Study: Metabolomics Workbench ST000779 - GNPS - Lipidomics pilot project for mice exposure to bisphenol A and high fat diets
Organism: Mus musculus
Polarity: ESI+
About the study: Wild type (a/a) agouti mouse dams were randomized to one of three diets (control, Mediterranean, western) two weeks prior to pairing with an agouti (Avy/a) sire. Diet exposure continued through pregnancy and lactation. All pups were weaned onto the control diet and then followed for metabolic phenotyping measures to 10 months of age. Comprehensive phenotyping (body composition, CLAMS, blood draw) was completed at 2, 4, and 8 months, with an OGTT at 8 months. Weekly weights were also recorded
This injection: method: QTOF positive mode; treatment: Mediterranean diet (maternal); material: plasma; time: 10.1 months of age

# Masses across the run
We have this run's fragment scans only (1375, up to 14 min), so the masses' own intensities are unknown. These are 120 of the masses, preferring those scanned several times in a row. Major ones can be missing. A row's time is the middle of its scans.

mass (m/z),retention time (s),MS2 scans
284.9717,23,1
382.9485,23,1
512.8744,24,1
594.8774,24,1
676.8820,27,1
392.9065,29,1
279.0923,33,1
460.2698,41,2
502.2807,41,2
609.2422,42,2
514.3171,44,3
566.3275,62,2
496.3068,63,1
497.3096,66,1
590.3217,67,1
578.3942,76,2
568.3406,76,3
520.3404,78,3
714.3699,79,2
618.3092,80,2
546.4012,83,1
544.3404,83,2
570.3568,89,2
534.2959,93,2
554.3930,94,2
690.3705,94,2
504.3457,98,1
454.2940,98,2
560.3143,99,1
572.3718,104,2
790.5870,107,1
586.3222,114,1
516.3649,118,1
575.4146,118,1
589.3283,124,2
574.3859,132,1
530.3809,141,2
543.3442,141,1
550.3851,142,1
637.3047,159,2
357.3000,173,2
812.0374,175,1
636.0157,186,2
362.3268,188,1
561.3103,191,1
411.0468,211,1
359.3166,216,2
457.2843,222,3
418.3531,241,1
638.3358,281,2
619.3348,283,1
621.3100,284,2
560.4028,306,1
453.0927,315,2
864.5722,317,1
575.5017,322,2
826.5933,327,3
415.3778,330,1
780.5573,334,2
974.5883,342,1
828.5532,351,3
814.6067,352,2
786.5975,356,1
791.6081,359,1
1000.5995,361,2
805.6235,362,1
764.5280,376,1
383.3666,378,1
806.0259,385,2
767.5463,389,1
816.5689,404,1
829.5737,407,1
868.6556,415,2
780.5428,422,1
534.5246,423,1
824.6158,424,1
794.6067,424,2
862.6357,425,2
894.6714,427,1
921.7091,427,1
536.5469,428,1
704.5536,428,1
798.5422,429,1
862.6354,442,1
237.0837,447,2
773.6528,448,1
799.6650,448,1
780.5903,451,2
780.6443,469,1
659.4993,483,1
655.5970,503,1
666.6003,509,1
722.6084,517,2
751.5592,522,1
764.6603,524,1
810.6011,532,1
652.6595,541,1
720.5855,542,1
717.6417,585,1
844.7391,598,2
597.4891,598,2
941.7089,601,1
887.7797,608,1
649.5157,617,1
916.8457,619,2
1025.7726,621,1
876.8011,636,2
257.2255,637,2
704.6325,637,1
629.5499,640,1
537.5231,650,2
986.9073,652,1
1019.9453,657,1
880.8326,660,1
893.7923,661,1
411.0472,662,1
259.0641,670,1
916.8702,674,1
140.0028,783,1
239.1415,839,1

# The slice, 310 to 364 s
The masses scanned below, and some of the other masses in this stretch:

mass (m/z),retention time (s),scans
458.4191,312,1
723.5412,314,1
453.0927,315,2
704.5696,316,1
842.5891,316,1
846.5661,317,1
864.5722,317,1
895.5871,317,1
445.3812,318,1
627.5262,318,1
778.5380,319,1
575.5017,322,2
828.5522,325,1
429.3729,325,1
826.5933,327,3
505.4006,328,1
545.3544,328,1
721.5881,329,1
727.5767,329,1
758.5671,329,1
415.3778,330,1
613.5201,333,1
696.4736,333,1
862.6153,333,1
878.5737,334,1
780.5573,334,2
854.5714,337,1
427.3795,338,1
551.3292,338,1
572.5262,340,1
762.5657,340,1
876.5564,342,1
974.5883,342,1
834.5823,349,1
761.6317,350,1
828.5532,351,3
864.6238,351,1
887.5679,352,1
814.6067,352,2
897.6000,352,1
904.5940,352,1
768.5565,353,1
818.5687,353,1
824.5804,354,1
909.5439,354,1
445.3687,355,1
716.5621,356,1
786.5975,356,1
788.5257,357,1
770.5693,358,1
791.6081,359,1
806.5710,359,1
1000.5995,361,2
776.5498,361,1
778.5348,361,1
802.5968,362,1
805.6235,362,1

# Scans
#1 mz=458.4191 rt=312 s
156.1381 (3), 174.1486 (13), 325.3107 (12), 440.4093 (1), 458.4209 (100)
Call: C27H56NO4+; most likely C27H55NO4 as [M+H]+. No structure assigned. This scan alone may not settle the call. (p = 0.85).
Assigned peaks:
m/z 458.4209 C27H56NO4+ precursor
m/z 440.4093 C27H54NO3+ (loss of H2O)
m/z 325.3107 C21H41O2+
m/z 174.1486 C9H20NO2+
m/z 156.1381 C9H18NO+

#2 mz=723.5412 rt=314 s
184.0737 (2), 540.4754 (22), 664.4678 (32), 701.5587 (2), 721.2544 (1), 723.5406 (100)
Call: Tentatively the lipid SM 34:2;O2 (C39H77N2O6P, [M+Na]+). (p = 0.55).
Assigned peaks:
m/z 723.5406 C39H77N2NaO6P+ precursor
m/z 664.4678 C36H68NNaO6P+ (loss of C3H9N)

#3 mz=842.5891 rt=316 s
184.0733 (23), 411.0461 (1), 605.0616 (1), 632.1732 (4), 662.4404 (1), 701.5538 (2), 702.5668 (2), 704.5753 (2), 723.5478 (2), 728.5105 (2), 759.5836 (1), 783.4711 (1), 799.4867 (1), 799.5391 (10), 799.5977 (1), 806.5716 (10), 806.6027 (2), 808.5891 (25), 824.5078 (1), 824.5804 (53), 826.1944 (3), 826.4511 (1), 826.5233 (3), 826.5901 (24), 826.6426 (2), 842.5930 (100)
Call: Tentative composition C46H85NO10P+. Another ion of the same compound would help confirm this. (p = 0.59).
Assigned peaks:
m/z 842.5930 C46H85NO10P+ precursor
m/z 824.5804 C46H83NO9P+ (loss of H2O)
m/z 806.5716 C46H81NO8P+ (loss of 2 H2O)
m/z 799.5391 C43H78NO10P+•
m/z 184.0733 C5H15NO4P+

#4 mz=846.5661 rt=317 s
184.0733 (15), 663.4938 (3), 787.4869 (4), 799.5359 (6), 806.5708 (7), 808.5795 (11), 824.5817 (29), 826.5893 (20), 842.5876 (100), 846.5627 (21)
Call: Tentative composition C46H82NNaO9P+. Another ion of the same compound would help confirm this. Some main peaks are unassigned, so the spectrum may be mixed.

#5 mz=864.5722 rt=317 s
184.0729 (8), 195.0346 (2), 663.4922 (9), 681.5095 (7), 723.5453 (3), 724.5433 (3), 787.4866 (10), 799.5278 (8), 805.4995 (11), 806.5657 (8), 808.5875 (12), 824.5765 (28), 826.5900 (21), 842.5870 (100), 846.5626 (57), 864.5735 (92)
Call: Losses from the precursor: H2O to 846.5626, C3H9N to 805.4995.

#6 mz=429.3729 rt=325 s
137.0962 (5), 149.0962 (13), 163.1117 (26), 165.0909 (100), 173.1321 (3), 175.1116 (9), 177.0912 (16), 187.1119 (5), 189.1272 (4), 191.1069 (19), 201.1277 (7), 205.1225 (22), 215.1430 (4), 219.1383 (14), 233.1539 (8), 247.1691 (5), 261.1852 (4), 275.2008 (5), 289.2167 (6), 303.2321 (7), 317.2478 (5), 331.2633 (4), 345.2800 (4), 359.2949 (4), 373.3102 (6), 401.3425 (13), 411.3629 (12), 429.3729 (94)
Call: Ion formula C29H49O2+; adduct and structure open. (p = 0.99).
Assigned peaks:
m/z 429.3729 C29H49O2+ precursor
m/z 411.3629 C29H47O+ (loss of H2O)
m/z 401.3425 C27H45O2+ (loss of C2H4)
m/z 373.3102 C25H41O2+ (loss of C4H8)
m/z 359.2949 C24H39O2+ (loss of C5H10)
m/z 317.2478 C21H33O2+
m/z 303.2321 C20H31O2+
m/z 289.2167 C19H29O2+
m/z 275.2008 C18H27O2+
m/z 261.1852 C17H25O2+
m/z 247.1691 C16H23O2+
m/z 233.1539 C15H21O2+
m/z 219.1383 C14H19O2+
m/z 205.1225 C13H17O2+
m/z 201.1277 C14H17O+
m/z 191.1069 C12H15O2+
m/z 187.1119 C13H15O+
m/z 177.0912 C11H13O2+
m/z 175.1116 C12H15O+
m/z 165.0909 C10H13O2+
m/z 163.1117 C11H15O+
m/z 149.0962 C10H13O+
m/z 137.0962 C9H13O+

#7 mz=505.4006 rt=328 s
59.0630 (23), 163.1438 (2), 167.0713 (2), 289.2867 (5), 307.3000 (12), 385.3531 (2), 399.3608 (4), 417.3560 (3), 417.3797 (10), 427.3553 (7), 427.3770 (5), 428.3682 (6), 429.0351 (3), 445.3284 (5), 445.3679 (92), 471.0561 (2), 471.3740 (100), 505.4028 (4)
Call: Ranked ion formulas (unconfirmed): C30H53N2O4+, score 0.42.

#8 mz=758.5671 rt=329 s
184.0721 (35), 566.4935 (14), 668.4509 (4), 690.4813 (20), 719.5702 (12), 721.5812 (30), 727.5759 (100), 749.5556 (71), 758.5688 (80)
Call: Tentative composition C42H81NO8P+. Some main peaks are unassigned, so the spectrum may be mixed.

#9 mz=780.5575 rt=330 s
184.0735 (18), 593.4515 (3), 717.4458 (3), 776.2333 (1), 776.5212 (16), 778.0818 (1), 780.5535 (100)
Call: Level 3: PC 36:5 | C44H78NO8P | [M+H]+.
Assigned peaks:
m/z 780.5535 C44H79NO8P+ precursor
m/z 593.4515 C32H66O7P+
m/z 184.0735 C5H15NO4P+

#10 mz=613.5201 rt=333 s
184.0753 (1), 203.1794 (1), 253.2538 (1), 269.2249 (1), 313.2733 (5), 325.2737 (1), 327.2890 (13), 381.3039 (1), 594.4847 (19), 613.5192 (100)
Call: Tentative composition C40H69O4+.

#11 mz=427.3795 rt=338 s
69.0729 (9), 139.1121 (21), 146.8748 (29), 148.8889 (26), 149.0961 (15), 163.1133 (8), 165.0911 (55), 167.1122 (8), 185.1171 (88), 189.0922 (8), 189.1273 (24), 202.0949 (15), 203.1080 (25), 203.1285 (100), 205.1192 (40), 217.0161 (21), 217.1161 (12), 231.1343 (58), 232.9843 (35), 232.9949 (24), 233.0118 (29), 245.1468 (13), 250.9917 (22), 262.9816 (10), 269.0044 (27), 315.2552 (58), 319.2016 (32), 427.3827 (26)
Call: C26H51O4+; most likely C26H50O4 as [M+H]+. No structure assigned.

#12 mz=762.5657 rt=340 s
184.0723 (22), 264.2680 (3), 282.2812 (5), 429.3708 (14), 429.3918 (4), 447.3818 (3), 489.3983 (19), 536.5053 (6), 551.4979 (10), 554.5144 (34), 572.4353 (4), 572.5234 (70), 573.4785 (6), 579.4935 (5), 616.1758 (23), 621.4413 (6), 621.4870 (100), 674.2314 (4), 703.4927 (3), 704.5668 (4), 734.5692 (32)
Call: Tentatively the lipid PS O-35:1 (C41H80NO9P, [M+H]+). (p = 0.56).
Assigned peaks:
m/z 734.5692 C40H81NO8P+ (loss of CO)
m/z 621.4870 C34H70O7P+
m/z 572.5234 C34H70NO5+
m/z 554.5144 C34H68NO4+
m/z 536.5053 C34H66NO3+
m/z 282.2812 C18H36NO+

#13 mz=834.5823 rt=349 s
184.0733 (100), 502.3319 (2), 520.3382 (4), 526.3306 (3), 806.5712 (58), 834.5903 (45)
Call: Likely the lipid PC 36:2;O3 (C44H84NO11P, [M+H]+). (p = 0.72).
Assigned peaks:
m/z 834.5903 C44H85NO11P+ precursor
m/z 184.0733 C5H15NO4P+

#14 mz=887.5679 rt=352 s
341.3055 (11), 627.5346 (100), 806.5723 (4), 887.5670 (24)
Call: C47H84O13P+; most likely C47H83O13P as [M+H]+. No structure assigned. (p = 0.92).
Assigned peaks:
m/z 887.5670 C47H84O13P+ precursor
m/z 627.5346 C41H71O4+
m/z 341.3055 C21H41O3+

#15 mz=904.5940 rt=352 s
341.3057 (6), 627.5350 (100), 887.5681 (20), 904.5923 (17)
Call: Comes out with scan 14, and together they fit one molecule, C47H83O13P, as [M+H]+ there and [M+NH4]+ here. PI 38:4, C47H83O13P, [M+NH4]+; phosphatidylinositol by its class-specific fragments.
Assigned peaks:
m/z 904.5923 C47H87NO13P+ precursor
m/z 887.5681 C47H84O13P+ (loss of NH3)
m/z 627.5350 C41H71O4+
m/z 341.3057 C21H41O3+

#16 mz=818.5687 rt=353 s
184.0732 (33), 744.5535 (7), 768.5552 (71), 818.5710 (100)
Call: Tentative composition C47H81NO8P+. (p = 0.81).
Assigned peaks:
m/z 818.5710 C47H81NO8P+ precursor
m/z 768.5552 C43H79NO8P+ (loss of C4H2)
m/z 184.0732 C5H15NO4P+

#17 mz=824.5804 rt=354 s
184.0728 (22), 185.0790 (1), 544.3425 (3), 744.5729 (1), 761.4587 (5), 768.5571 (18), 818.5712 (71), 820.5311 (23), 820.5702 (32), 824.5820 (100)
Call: Tentative composition C46H83NO9P+.

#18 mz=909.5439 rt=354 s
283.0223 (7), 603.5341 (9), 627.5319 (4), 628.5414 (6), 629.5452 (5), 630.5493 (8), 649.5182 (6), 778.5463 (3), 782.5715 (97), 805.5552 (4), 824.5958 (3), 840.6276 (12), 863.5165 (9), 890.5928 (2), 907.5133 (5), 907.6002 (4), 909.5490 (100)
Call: Appears at about the same time as scan 15, and together they fit one molecule, C47H83O13P, as [M+NH4]+ there and [M+Na]+ here. That would make the ion C47H83NaO13P+.

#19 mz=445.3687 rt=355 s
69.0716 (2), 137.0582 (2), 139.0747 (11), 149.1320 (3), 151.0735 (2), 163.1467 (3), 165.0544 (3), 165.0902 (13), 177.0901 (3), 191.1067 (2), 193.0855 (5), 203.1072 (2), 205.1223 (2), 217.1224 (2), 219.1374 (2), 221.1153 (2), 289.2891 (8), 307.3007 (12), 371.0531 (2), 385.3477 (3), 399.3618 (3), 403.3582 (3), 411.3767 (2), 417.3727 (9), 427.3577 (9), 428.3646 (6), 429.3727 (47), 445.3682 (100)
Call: Tentative composition C29H49O3+. (p = 0.86).
Assigned peaks:
m/z 445.3682 C29H49O3+ precursor
m/z 428.3646 C29H48O2+•
m/z 427.3577 C29H47O2+ (loss of H2O)
m/z 417.3727 C28H49O2+ (loss of CO)
m/z 403.3582 C27H47O2+ (loss of C2H2O)
m/z 399.3618 C28H47O+ (loss of CH2O2)
m/z 385.3477 C27H45O+ (loss of C2H4O2)
m/z 307.3007 C21H39O+
m/z 289.2891 C21H37+
m/z 219.1374 C14H19O2+
m/z 217.1224 C14H17O2+
m/z 205.1223 C13H17O2+
m/z 203.1072 C13H15O2+
m/z 193.0855 C11H13O3+
m/z 177.0901 C11H13O2+
m/z 165.0902 C10H13O2+
m/z 165.0544 C9H9O3+
m/z 149.1320 C11H17+
m/z 139.0747 C8H11O2+

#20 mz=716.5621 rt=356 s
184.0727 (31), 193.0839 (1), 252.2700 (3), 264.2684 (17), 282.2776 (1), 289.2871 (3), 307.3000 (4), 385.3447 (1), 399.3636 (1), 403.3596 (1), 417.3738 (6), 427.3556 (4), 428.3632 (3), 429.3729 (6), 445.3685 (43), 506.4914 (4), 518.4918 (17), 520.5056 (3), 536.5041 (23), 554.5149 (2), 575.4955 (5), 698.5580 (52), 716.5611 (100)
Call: Level 3: PC O-32:2 | C40H78NO7P | [M+H]+. Sum composition; the individual chains are not resolved.
Assigned peaks:
m/z 716.5611 C40H79NO7P+ precursor
m/z 554.5149 C34H68NO4+
m/z 536.5041 C34H66NO3+
m/z 518.4918 C34H64NO2+
m/z 506.4914 C33H64NO2+
m/z 417.3738 C28H49O2+
m/z 307.3000 C21H39O+
m/z 264.2684 C18H34N+
m/z 252.2700 C17H34N+
m/z 184.0727 C5H15NO4P+

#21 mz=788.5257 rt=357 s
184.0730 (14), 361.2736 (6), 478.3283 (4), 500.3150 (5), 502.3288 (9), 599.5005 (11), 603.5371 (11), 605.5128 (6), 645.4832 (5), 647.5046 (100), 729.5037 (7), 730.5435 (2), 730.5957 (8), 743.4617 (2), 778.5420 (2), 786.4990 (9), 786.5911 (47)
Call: Formula only (level 4): ion C45H75NO8P+; adduct uncertain.
Assigned peaks:
m/z 647.5046 C43H67O4+
m/z 605.5128 C38H69O5+
m/z 603.5371 C39H71O4+
m/z 599.5005 C39H67O4+
m/z 502.3288 C26H49NO6P+
m/z 500.3150 C26H47NO6P+
m/z 478.3283 C24H49NO6P+
m/z 361.2736 C23H37O3+
m/z 184.0730 C5H15NO4P+

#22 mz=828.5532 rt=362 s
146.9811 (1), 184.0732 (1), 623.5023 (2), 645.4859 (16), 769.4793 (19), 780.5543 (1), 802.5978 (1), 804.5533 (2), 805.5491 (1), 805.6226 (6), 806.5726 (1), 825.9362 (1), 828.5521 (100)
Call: C46H80NNaO8P+; most likely C46H80NO8P as [M+Na]+. No structure assigned. (p = 0.90). Likely class: Glycerophospholipids.
Assigned peaks:
m/z 828.5521 C46H80NNaO8P+ precursor
m/z 769.4793 C43H71NaO8P+ (loss of C3H9N)

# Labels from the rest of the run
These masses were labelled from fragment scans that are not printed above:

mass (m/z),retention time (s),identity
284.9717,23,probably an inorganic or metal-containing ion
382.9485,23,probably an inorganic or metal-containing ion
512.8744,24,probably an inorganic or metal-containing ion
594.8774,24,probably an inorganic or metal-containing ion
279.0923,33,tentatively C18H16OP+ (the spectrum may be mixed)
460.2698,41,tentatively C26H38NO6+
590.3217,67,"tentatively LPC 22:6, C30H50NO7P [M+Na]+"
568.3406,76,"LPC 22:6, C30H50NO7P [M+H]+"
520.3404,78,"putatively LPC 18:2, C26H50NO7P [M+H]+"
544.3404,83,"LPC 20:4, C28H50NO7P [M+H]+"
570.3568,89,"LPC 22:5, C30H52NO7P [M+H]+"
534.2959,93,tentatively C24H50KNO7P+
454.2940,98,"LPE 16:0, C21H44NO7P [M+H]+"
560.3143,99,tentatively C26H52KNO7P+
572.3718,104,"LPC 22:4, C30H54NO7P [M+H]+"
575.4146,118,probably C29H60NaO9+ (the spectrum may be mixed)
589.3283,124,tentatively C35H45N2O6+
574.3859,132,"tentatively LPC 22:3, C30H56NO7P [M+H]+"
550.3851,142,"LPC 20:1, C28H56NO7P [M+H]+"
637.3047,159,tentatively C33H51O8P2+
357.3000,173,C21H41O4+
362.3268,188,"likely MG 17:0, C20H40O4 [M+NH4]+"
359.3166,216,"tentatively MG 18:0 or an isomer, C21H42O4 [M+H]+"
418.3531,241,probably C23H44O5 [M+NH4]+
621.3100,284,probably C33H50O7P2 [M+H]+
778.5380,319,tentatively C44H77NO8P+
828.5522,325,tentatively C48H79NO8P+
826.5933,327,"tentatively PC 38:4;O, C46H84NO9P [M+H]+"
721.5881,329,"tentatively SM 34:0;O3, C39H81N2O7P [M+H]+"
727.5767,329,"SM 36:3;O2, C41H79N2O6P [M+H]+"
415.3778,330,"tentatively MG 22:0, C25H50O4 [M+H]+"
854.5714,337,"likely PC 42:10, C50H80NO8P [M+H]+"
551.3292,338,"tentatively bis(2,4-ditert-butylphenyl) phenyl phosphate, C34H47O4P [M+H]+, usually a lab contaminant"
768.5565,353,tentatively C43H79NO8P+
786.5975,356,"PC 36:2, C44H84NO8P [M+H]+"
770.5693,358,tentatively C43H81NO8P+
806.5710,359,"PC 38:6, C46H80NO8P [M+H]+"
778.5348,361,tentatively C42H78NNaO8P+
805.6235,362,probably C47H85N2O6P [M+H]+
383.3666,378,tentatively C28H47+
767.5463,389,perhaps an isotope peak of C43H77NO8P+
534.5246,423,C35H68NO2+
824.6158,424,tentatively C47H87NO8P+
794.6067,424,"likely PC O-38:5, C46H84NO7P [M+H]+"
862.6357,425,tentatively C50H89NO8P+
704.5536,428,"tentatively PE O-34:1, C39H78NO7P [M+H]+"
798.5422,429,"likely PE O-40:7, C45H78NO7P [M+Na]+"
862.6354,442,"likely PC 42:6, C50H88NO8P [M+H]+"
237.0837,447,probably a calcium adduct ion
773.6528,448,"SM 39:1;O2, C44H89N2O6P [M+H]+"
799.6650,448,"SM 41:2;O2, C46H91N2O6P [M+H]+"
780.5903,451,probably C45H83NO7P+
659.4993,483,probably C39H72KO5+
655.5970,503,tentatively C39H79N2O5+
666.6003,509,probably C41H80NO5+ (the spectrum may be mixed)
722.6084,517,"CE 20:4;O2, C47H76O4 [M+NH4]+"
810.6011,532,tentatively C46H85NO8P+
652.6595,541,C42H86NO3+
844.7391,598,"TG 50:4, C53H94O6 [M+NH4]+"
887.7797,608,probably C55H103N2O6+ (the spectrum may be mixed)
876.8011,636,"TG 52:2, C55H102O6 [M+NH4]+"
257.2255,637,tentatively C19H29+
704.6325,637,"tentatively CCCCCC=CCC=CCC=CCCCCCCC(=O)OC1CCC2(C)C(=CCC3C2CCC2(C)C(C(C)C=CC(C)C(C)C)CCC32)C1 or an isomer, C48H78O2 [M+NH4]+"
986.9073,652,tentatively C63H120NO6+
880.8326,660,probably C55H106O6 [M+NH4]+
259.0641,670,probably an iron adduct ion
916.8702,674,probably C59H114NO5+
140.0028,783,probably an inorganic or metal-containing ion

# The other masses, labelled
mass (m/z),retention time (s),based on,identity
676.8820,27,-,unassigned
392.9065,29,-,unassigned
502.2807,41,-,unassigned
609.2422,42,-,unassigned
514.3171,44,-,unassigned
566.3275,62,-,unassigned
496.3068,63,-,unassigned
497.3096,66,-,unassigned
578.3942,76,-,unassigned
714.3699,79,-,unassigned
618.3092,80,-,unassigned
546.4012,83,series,"probably an ethoxylated polymer, in a series 44.026 Da apart in neutral mass"
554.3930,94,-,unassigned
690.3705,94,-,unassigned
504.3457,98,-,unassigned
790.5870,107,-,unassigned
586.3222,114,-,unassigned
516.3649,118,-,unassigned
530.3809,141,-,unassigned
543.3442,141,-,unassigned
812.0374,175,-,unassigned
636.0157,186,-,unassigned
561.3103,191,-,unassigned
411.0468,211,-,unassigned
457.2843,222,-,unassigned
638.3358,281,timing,probably [M+NH4]+ of the molecule that gives 621.3100 (C33H50O7P2)
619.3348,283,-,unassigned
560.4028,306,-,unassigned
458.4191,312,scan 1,probably C27H55NO4 [M+H]+
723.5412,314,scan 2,"tentatively SM 34:2;O2, C39H77N2O6P [M+Na]+"
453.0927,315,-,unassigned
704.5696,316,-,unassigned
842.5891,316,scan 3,tentatively C46H85NO10P+
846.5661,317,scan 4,tentatively C46H82NNaO9P+ (the spectrum may be mixed)
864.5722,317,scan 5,unassigned
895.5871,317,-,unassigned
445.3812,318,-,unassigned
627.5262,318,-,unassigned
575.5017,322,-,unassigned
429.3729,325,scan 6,C29H49O2+
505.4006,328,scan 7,unassigned
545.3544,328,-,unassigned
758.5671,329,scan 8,tentatively C42H81NO8P+ (the spectrum may be mixed)
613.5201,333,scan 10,tentatively C40H69O4+
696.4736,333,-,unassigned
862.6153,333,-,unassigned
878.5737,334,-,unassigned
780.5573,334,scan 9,"PC 36:5, C44H78NO8P [M+H]+"
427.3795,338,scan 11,probably C26H50O4 [M+H]+
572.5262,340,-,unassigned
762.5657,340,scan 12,"tentatively PS O-35:1, C41H80NO9P [M+H]+"
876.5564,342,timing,probably [M+Na]+ of the molecule that gives 854.5714 (likely PC 42:10)
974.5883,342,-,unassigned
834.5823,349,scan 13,"likely PC 36:2;O3, C44H84NO11P [M+H]+"
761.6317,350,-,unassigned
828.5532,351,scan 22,probably C46H80NO8P [M+Na]+
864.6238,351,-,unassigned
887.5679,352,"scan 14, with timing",probably [M+H]+ of the molecule that gives 904.5940 (PI 38:4)
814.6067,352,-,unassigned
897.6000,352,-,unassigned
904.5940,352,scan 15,"PI 38:4, C47H83O13P [M+NH4]+"
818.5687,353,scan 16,tentatively C47H81NO8P+
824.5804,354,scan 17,tentatively C46H83NO9P+
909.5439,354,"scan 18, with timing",probably [M+Na]+ of the molecule that gives 904.5940 (PI 38:4)
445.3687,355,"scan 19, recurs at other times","tentatively C29H49O3+ (perhaps background, or a peak's tail)"
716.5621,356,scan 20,"PC O-32:2, C40H78NO7P [M+H]+"
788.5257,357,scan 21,C45H75NO8P+
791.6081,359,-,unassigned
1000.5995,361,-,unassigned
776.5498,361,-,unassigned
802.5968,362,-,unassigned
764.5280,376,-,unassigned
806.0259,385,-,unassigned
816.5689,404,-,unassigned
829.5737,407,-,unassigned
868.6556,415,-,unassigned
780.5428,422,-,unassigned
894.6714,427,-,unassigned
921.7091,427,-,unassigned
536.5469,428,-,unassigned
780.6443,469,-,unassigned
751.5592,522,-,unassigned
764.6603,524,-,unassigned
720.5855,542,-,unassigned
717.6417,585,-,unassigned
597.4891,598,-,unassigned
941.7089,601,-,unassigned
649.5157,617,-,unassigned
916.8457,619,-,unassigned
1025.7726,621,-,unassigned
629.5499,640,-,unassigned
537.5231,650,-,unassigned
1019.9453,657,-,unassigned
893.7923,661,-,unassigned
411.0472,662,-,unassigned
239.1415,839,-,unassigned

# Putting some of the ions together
- At 284 s, 2 masses probably come from one molecule, C33H50O7P2: 621.3100 [M+H]+ and 638.3358 [M+NH4]+.
- At 337 s, 2 masses probably come from one molecule, likely PC 42:10 (C50H80NO8P): 854.5714 [M+H]+ and 876.5564 [M+Na]+.
- At 352 s, 3 masses probably come from one molecule, PI 38:4 (C47H83O13P): 904.5940 [M+NH4]+, 887.5679 [M+H]+ and 909.5439 [M+Na]+.